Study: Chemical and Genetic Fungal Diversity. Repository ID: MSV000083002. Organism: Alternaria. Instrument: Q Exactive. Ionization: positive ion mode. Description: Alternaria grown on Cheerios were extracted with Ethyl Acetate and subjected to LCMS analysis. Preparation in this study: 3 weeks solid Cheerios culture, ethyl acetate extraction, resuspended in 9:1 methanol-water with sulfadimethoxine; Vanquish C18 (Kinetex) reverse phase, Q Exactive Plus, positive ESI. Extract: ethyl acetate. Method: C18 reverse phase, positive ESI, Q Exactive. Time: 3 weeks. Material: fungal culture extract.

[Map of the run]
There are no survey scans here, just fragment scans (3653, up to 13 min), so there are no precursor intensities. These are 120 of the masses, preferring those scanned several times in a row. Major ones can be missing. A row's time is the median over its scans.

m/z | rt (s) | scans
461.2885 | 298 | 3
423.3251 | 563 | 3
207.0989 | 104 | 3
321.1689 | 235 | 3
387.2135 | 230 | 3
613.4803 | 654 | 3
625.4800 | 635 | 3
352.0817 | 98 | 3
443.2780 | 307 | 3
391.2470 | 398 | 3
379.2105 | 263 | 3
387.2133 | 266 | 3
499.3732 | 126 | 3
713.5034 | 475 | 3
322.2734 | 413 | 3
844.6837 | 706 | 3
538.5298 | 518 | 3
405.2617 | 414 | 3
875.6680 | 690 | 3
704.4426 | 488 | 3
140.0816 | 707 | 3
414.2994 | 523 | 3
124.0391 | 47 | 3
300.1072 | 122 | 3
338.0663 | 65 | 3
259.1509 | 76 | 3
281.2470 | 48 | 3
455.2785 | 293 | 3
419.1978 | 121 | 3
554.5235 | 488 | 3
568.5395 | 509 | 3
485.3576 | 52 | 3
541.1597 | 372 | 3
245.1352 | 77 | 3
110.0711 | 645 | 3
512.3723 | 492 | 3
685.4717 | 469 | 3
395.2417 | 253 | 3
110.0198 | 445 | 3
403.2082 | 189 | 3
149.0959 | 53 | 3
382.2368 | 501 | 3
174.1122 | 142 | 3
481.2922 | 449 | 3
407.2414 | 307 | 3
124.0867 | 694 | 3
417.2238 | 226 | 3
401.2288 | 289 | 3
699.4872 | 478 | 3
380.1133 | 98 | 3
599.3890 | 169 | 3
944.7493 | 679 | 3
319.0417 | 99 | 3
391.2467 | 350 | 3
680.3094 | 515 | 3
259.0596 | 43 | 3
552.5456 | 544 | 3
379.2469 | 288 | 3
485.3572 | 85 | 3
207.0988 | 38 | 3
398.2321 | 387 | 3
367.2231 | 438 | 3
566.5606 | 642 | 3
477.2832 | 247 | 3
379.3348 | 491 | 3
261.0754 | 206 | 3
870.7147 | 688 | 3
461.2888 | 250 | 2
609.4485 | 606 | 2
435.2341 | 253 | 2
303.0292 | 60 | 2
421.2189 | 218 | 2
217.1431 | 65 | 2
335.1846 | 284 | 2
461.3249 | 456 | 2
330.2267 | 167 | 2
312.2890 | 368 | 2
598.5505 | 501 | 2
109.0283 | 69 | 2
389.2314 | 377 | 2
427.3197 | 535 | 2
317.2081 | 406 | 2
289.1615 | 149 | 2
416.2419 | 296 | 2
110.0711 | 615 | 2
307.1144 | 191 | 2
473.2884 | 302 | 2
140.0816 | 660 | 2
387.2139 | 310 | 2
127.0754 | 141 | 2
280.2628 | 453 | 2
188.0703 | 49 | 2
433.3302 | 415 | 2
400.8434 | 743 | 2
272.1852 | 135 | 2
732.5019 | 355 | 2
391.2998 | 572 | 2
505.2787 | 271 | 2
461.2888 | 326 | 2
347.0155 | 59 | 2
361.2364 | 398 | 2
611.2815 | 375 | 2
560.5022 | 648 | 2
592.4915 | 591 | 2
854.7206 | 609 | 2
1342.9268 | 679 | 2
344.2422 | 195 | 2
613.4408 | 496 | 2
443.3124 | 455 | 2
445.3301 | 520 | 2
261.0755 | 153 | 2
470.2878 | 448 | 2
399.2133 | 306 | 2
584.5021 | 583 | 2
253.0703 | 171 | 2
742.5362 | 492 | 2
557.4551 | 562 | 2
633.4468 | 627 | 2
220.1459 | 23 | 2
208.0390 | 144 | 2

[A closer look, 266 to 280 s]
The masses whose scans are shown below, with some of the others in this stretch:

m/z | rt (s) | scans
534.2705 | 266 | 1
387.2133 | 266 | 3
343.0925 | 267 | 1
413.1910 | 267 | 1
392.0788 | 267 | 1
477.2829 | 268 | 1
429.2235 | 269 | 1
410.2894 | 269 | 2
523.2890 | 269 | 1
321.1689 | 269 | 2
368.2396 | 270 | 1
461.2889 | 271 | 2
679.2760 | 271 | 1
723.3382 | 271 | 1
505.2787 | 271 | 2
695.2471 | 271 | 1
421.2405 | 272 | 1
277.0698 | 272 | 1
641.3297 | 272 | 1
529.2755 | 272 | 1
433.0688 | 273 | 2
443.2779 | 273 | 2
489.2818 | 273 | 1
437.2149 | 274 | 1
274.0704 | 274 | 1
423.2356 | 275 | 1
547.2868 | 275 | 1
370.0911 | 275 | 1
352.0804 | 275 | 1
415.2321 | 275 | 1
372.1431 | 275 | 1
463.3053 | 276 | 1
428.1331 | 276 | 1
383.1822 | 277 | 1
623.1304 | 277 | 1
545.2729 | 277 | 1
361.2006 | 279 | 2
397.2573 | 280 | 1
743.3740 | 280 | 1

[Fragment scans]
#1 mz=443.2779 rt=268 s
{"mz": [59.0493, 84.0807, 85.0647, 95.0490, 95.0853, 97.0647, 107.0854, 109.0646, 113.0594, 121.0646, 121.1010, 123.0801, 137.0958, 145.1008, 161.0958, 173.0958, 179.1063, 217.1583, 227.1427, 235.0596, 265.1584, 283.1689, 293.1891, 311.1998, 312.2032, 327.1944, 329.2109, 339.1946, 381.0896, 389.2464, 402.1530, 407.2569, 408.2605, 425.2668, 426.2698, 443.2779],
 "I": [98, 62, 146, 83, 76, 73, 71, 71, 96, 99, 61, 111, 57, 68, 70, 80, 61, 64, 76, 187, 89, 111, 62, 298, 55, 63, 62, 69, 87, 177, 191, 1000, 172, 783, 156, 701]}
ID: The ion is C27H39O5+. Confidence 1.00.
Annotated peaks:
- 443.2779 C27H39O5+ (precursor)
- 425.2668 C27H37O4+ loss of H2O
- 407.2569 C27H35O3+ loss of 2 H2O
- 389.2464 C27H33O2+ loss of 3 H2O
- 339.1946 C22H27O3+ loss of C5H12O2
- 329.2109 C21H29O3+ loss of C6H10O2
- 327.1944 C21H27O3+ loss of C6H12O2
- 311.1998 C21H27O2+ loss of C6H12O3
- 293.1891 C21H25O+ loss of C6H14O4
- 283.1689 C19H23O2+ loss of C8H16O3
- 265.1584 C19H21O+ loss of C8H18O4
- 235.0596 C12H11O5+
- 227.1427 C16H19O+
- 217.1583 C15H21O+
- 179.1063 C11H15O2+
- 173.0958 C12H13O+
- 161.0958 C11H13O+
- 145.1008 C11H13+
- 137.0958 C9H13O+
- 123.0801 C8H11O+
- 121.0646 C8H9O+
- 113.0594 C6H9O2+
- 109.0646 C7H9O+
- 107.0854 C8H11+
- 97.0647 C6H9O+
- 95.0853 C7H11+
- 95.0490 C6H7O+
- 85.0647 C5H9O+
- 59.0493 C3H7O+

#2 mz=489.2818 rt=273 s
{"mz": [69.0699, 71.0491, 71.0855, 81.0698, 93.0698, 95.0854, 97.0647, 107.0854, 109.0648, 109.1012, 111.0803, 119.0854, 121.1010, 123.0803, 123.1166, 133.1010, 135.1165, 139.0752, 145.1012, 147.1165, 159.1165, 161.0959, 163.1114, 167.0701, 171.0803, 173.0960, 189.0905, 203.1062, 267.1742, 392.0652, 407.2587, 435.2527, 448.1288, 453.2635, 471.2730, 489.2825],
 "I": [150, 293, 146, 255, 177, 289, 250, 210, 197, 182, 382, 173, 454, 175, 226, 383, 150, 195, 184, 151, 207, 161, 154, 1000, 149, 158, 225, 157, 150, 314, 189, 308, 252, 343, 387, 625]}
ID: The ion is C28H41O7+. Confidence 1.00.
Annotated peaks:
- 489.2825 C28H41O7+ (precursor)
- 471.2730 C28H39O6+ loss of H2O
- 453.2635 C28H37O5+ loss of 2 H2O
- 435.2527 C28H35O4+ loss of 3 H2O
- 407.2587 C27H35O3+
- 267.1742 C19H23O+
- 203.1062 C13H15O2+
- 189.0905 C12H13O2+
- 173.0960 C12H13O+
- 171.0803 C12H11O+
- 167.0701 C9H11O3+
- 163.1114 C11H15O+
- 161.0959 C11H13O+
- 159.1165 C12H15+
- 147.1165 C11H15+
- 145.1012 C11H13+
- 139.0752 C8H11O2+
- 135.1165 C10H15+
- 133.1010 C10H13+
- 123.1166 C9H15+
- 123.0803 C8H11O+
- 119.0854 C9H11+
- 111.0803 C7H11O+
- 109.1012 C8H13+
- 109.0648 C7H9O+
- 107.0854 C8H11+
- 97.0647 C6H9O+
- 95.0854 C7H11+
- 93.0698 C7H9+
- 81.0698 C6H9+
- 71.0855 C5H11+
- 71.0491 C4H7O+
- 69.0699 C5H9+

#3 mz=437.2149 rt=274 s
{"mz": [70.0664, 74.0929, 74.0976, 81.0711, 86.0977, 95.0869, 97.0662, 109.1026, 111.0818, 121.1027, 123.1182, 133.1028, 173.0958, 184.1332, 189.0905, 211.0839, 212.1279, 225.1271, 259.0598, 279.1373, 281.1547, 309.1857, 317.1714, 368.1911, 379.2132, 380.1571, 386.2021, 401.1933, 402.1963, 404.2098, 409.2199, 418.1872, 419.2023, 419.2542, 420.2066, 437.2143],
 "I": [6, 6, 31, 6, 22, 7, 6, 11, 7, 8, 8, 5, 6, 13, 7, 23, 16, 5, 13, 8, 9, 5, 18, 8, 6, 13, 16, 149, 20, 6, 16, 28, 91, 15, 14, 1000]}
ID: Best ion formula, uncertain: C22H30N4NaO4+. This scan alone may not settle the call.

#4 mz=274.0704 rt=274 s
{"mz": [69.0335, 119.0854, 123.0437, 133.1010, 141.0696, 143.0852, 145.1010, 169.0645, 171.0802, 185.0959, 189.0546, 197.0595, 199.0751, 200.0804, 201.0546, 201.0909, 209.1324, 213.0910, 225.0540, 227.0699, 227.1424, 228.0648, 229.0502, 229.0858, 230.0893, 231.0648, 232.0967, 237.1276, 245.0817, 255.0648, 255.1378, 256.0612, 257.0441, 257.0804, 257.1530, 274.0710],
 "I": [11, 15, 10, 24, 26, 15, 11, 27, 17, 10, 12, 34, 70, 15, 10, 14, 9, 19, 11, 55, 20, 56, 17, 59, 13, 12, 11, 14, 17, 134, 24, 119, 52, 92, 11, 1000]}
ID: Best ion formula, uncertain: C14H12NO5+.

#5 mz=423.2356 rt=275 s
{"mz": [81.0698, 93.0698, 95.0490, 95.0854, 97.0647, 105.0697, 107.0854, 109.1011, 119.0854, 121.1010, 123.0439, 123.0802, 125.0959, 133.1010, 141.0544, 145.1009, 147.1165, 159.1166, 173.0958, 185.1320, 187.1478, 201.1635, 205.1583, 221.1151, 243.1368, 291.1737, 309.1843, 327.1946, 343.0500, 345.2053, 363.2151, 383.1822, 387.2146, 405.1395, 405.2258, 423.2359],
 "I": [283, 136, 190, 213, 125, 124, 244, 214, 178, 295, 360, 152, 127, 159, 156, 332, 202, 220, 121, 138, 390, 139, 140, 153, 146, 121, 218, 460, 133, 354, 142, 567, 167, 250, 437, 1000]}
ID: C23H35O7+; most likely C23H34O7 as [M+H]+. No structure assigned. Confidence 0.91.
Annotated peaks:
- 423.2359 C23H35O7+ (precursor)
- 405.2258 C23H33O6+ loss of H2O
- 387.2146 C23H31O5+ loss of 2 H2O
- 363.2151 C21H31O5+ loss of C2H4O2
- 345.2053 C21H29O4+ loss of C2H6O3
- 327.1946 C21H27O3+
- 309.1843 C21H25O2+
- 291.1737 C21H23O+
- 243.1368 C16H19O2+ loss of C7H16O5
- 205.1583 C14H21O+
- 201.1635 C15H21+
- 187.1478 C14H19+
- 185.1320 C14H17+
- 173.0958 C12H13O+
- 159.1166 C12H15+
- 147.1165 C11H15+
- 145.1009 C11H13+
- 141.0544 C7H9O3+
- 133.1010 C10H13+
- 125.0959 C8H13O+
- 123.0802 C8H11O+
- 123.0439 C7H7O2+
- 119.0854 C9H11+
- 109.1011 C8H13+
- 107.0854 C8H11+
- 105.0697 C8H9+
- 97.0647 C6H9O+
- 95.0854 C7H11+
- 95.0490 C6H7O+
- 93.0698 C7H9+
- 81.0698 C6H9+

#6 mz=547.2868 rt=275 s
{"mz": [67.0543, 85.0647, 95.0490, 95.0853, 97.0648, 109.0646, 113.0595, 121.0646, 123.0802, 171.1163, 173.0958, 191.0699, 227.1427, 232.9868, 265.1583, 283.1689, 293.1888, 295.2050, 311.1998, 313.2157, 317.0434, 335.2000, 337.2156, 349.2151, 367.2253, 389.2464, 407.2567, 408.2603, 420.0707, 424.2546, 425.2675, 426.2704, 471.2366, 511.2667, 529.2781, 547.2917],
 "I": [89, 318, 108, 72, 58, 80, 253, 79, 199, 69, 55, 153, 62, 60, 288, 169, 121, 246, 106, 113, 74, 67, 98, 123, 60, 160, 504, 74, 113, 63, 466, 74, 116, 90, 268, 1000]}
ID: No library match. Ranked ion formulas (unconfirmed): C28H44NaO9+, score 0.78. Top candidate: [M+Na]+ of C28H44O9. Assuming C28H44NaO9+: assigned ions: 529.2781 C28H42NaO8+, 425.2675 C27H37O4+, 407.2567 C27H35O3+, 389.2464 C27H33O2+, 313.2157 C21H29O2+, 311.1998 C21H27O2+, 295.2050 C21H27O+, 293.1888 C21H25O+, 283.1689 C19H23O2+, 265.1583 C19H21O+, 227.1427 C16H19O+, 191.0699 C11H11O3+, 173.0958 C12H13O+, 171.1163 C13H15+, 123.0802 C8H11O+, 121.0646 C8H9O+, 113.0595 C6H9O2+, 109.0646 C7H9O+, 97.0648 C6H9O+, 95.0853 C7H11+, 95.0490 C6H7O+, 85.0647 C5H9O+, 67.0543 C5H7+. Mass differences fit 2 H2O to 511.2667, C6H12O6 to 367.2253.

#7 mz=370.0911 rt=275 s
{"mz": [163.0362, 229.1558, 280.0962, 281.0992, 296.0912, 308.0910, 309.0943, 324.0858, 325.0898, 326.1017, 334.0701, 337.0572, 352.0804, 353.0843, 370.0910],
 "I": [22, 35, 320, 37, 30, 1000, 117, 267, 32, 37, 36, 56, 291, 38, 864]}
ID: C19H16NO7+; most likely C19H15NO7 as [M+H]+. No structure assigned. Confidence 0.97.
Annotated peaks:
- 370.0910 C19H16NO7+ (precursor)
- 352.0804 C19H14NO6+ loss of H2O
- 324.0858 C18H14NO5+ loss of CH2O2
- 308.0910 C18H14NO4+ loss of CH2O3
- 280.0962 C17H14NO3+ loss of C2H2O4

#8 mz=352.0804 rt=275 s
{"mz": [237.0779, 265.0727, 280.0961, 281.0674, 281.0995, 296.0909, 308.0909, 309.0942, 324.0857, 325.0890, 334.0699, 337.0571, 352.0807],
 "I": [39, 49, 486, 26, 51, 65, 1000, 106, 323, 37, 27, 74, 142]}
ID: Appears at about the same time as scan 7, and together they fit one molecule, C19H15NO7, as [M+H]+ there and [M+H-H2O]+ here. That would make the ion C19H14NO6+.
Annotated peaks:
- 352.0807 C19H14NO6+ (precursor)
- 324.0857 C18H14NO5+ loss of CO
- 308.0909 C18H14NO4+ loss of CO2
- 296.0909 C17H14NO4+ loss of C2O2
- 280.0961 C17H14NO3+ loss of C2O3

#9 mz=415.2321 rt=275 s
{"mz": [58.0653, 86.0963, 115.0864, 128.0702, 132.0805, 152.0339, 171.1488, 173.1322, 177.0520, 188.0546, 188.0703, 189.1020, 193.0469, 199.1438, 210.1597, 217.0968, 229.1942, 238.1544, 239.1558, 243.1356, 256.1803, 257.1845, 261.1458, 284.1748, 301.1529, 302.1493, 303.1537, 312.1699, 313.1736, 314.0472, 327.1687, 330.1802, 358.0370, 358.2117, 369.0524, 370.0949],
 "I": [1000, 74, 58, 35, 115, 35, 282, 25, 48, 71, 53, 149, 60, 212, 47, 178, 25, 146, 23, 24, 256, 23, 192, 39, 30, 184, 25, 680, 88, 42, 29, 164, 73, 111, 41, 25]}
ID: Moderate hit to Tentoxin, CC(C)CC1NC(=O)C(C)N(C)C(=O)CNC(=O)C(=Cc2ccccc2)N(C)C1=O; C22H30N4O4 as [M+H]+. The formula is firmer than the structure. Class: Organic acids and derivatives / Carboxylic acids and derivatives.
Annotated peaks:
- 358.2117 C20H28N3O3+ loss of C2H3NO
- 330.1802 C18H24N3O3+ loss of C4H7NO
- 327.1687 C19H23N2O3+ loss of C3H8N2O
- 312.1699 C18H22N3O2+ loss of C4H9NO2
- 302.1493 C16H20N3O3+ loss of C6H11NO
- 284.1748 C17H22N3O+ loss of C5H9NO3
- 256.1803 C16H22N3+ loss of C6H9NO4
- 238.1544 C12H20N3O2+ loss of C10H11NO2
- 217.0968 C12H13N2O2+ loss of C10H18N2O2
- 210.1597 C11H20N3O+
- 199.1438 C10H19N2O2+
- 189.1020 C11H13N2O+
- 188.0703 C11H10NO2+
- 171.1488 C9H19N2O+
- 132.0805 C9H10N+
- 115.0864 C5H11N2O+
- 86.0963 C5H12N+
- 58.0653 C3H8N+

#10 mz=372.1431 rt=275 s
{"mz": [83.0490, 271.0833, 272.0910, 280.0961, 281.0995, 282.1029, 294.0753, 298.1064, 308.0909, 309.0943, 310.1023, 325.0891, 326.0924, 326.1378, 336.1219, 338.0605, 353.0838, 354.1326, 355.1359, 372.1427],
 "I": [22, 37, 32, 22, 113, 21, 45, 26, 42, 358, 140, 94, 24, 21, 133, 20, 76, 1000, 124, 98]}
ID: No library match. Formula: undetermined. Mass differences fit H2O to 354.1326, 2 H2O to 336.1219.

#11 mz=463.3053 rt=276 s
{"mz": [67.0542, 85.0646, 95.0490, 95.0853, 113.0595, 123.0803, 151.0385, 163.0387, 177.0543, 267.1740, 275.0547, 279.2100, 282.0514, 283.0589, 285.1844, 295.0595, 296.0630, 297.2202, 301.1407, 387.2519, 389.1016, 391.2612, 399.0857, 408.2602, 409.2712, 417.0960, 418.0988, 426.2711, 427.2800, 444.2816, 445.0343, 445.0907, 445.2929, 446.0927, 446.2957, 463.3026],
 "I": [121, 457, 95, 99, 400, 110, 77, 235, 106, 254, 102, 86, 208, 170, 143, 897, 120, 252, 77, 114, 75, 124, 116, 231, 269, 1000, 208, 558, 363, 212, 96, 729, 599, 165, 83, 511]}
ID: The ion is C27H43O6+. This scan alone may not settle the call. Some main peaks are unassigned, so the spectrum may be mixed.

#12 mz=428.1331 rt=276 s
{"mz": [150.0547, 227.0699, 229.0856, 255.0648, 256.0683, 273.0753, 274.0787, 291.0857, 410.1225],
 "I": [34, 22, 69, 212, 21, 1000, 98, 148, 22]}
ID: The ion is C22H22NO8+. Confidence 0.98.
Annotated peaks:
- 291.0857 C15H15O6+ loss of C7H7NO2
- 273.0753 C15H13O5+ loss of C7H9NO3
- 255.0648 C15H11O4+ loss of C7H11NO4
- 229.0856 C14H13O3+ loss of C8H9NO5

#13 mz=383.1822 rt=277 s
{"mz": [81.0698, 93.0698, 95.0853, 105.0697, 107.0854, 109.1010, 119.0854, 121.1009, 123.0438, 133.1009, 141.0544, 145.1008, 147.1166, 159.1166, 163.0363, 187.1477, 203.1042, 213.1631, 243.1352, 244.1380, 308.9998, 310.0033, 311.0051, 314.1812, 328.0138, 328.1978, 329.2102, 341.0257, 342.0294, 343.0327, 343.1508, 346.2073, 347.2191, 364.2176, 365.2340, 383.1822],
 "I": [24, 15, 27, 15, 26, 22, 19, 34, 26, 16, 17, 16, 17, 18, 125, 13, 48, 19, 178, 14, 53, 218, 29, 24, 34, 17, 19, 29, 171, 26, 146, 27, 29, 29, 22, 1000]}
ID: C21H28NaO5+; most likely C21H28O5 as [M+Na]+. No structure assigned.

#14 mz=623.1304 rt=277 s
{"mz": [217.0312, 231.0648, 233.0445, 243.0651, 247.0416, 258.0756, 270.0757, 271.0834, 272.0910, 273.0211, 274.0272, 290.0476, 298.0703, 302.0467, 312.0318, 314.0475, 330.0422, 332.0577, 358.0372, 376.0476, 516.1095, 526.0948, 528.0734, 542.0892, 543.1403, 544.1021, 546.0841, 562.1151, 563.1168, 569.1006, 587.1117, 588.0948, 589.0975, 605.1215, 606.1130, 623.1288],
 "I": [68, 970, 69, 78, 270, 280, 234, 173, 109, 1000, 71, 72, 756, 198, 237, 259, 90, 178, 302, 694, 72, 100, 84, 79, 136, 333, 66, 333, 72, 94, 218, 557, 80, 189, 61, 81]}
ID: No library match. Formula: undetermined. Mass differences fit H2O to 605.1215, H2O + NH3 to 588.0948.

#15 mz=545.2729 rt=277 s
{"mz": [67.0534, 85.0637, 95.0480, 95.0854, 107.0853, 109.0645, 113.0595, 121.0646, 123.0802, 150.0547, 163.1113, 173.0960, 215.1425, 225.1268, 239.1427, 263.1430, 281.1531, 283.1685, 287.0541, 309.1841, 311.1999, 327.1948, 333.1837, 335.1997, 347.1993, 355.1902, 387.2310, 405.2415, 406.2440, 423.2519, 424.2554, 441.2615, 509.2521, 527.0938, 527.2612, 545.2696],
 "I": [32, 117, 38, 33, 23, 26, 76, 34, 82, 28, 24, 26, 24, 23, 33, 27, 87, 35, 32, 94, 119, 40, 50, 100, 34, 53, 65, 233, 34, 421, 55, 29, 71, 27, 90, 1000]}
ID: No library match. Formula: undetermined. Mass differences fit 2 H2O to 509.2521. Small ions: 163.1113 C11H15O+, 123.0802 C8H11O+, 121.0646 C8H9O+, 113.0595 C6H9O2+, 109.0645 C7H9O+, 107.0853 C8H11+, 95.0854 C7H11+.

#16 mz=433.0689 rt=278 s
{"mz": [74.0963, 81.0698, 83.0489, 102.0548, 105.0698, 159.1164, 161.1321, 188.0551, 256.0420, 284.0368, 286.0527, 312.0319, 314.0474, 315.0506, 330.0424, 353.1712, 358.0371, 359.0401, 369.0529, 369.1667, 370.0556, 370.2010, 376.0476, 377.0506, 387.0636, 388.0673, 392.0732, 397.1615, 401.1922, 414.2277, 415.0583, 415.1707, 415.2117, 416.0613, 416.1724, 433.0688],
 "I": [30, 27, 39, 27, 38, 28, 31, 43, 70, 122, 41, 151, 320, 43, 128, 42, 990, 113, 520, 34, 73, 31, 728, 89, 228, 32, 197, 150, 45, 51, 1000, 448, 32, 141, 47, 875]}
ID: C19H17N2O8S+; most likely C19H16N2O8S as [M+H]+. No structure assigned. This scan alone may not settle the call. Confidence 0.73.
Annotated peaks:
- 433.0688 C19H17N2O8S+ (precursor)
- 415.0583 C19H15N2O7S+ loss of H2O
- 387.0636 C18H15N2O6S+ loss of CH2O2
- 376.0476 C17H14NO7S+ loss of C2H3NO
- 369.0529 C18H13N2O5S+ loss of CH2O2 + H2O
- 358.0371 C17H12NO6S+ loss of C2H5NO2
- 330.0424 C16H12NO5S+ loss of C3H5NO3
- 314.0474 C16H12NO4S+ loss of C3H5NO4
- 312.0319 C16H10NO4S+ loss of C3H7NO4
- 286.0527 C15H12NO3S+ loss of C4H5NO5
- 284.0368 C15H10NO3S+ loss of C4H7NO5
- 256.0420 C14H10NO2S+ loss of C5H7NO6
- 188.0551 C7H10NO5+

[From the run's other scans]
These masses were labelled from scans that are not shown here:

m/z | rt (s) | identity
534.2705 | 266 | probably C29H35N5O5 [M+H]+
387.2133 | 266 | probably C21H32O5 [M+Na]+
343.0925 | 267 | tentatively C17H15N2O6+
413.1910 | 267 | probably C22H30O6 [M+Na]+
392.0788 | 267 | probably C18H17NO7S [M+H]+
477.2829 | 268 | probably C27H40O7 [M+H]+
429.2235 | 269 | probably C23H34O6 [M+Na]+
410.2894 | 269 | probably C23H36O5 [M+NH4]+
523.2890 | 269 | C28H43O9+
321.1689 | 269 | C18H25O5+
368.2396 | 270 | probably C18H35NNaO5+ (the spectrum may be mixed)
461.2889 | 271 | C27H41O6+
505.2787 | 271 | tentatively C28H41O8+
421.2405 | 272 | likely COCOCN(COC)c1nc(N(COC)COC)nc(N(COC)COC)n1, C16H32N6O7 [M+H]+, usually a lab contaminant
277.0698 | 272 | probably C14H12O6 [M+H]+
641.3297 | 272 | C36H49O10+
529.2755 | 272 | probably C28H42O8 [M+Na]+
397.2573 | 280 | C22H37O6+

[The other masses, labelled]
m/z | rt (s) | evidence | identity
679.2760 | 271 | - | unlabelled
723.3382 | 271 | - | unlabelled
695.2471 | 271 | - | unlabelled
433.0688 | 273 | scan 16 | probably C19H16N2O8S [M+H]+
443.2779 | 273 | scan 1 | C27H39O5+
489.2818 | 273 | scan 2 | C28H41O7+
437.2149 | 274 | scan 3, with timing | probably [M+Na]+ of the molecule that gives 415.2321 (tentatively Tentoxin or an isomer)
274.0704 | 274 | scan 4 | tentatively C14H12NO5+
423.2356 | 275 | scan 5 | probably C23H34O7 [M+H]+
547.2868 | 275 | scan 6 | unlabelled
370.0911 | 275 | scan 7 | probably C19H15NO7 [M+H]+
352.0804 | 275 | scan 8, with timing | probably [M+H-H2O]+ of the molecule that gives 370.0911 (C19H15NO7)
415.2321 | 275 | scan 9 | tentatively Tentoxin or an isomer, C22H30N4O4 [M+H]+
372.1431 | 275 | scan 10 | unlabelled
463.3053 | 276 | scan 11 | probably C27H43O6+ (the spectrum may be mixed)
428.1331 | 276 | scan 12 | C22H22NO8+
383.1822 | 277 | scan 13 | probably C21H28O5 [M+Na]+
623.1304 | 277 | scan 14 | unlabelled
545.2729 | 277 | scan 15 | unlabelled
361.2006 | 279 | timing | probably [M+H]+ of the molecule that gives 383.1822 (C21H28O5)
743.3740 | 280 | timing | probably [2M+Na]+ of the molecule that gives 383.1822 (C21H28O5)

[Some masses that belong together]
- At 275 s, 2 masses probably come from one molecule, C19H15NO7: 370.0911 [M+H]+ and 352.0804 [M+H-H2O]+.
- At 275 s, 2 masses probably come from one molecule, tentatively Tentoxin or an isomer (C22H30N4O4): 415.2321 [M+H]+ and 437.2149 [M+Na]+.
- At 277 s, 3 masses probably come from one molecule, C21H28O5: 383.1822 [M+Na]+, 361.2006 [M+H]+ and 743.3740 [2M+Na]+.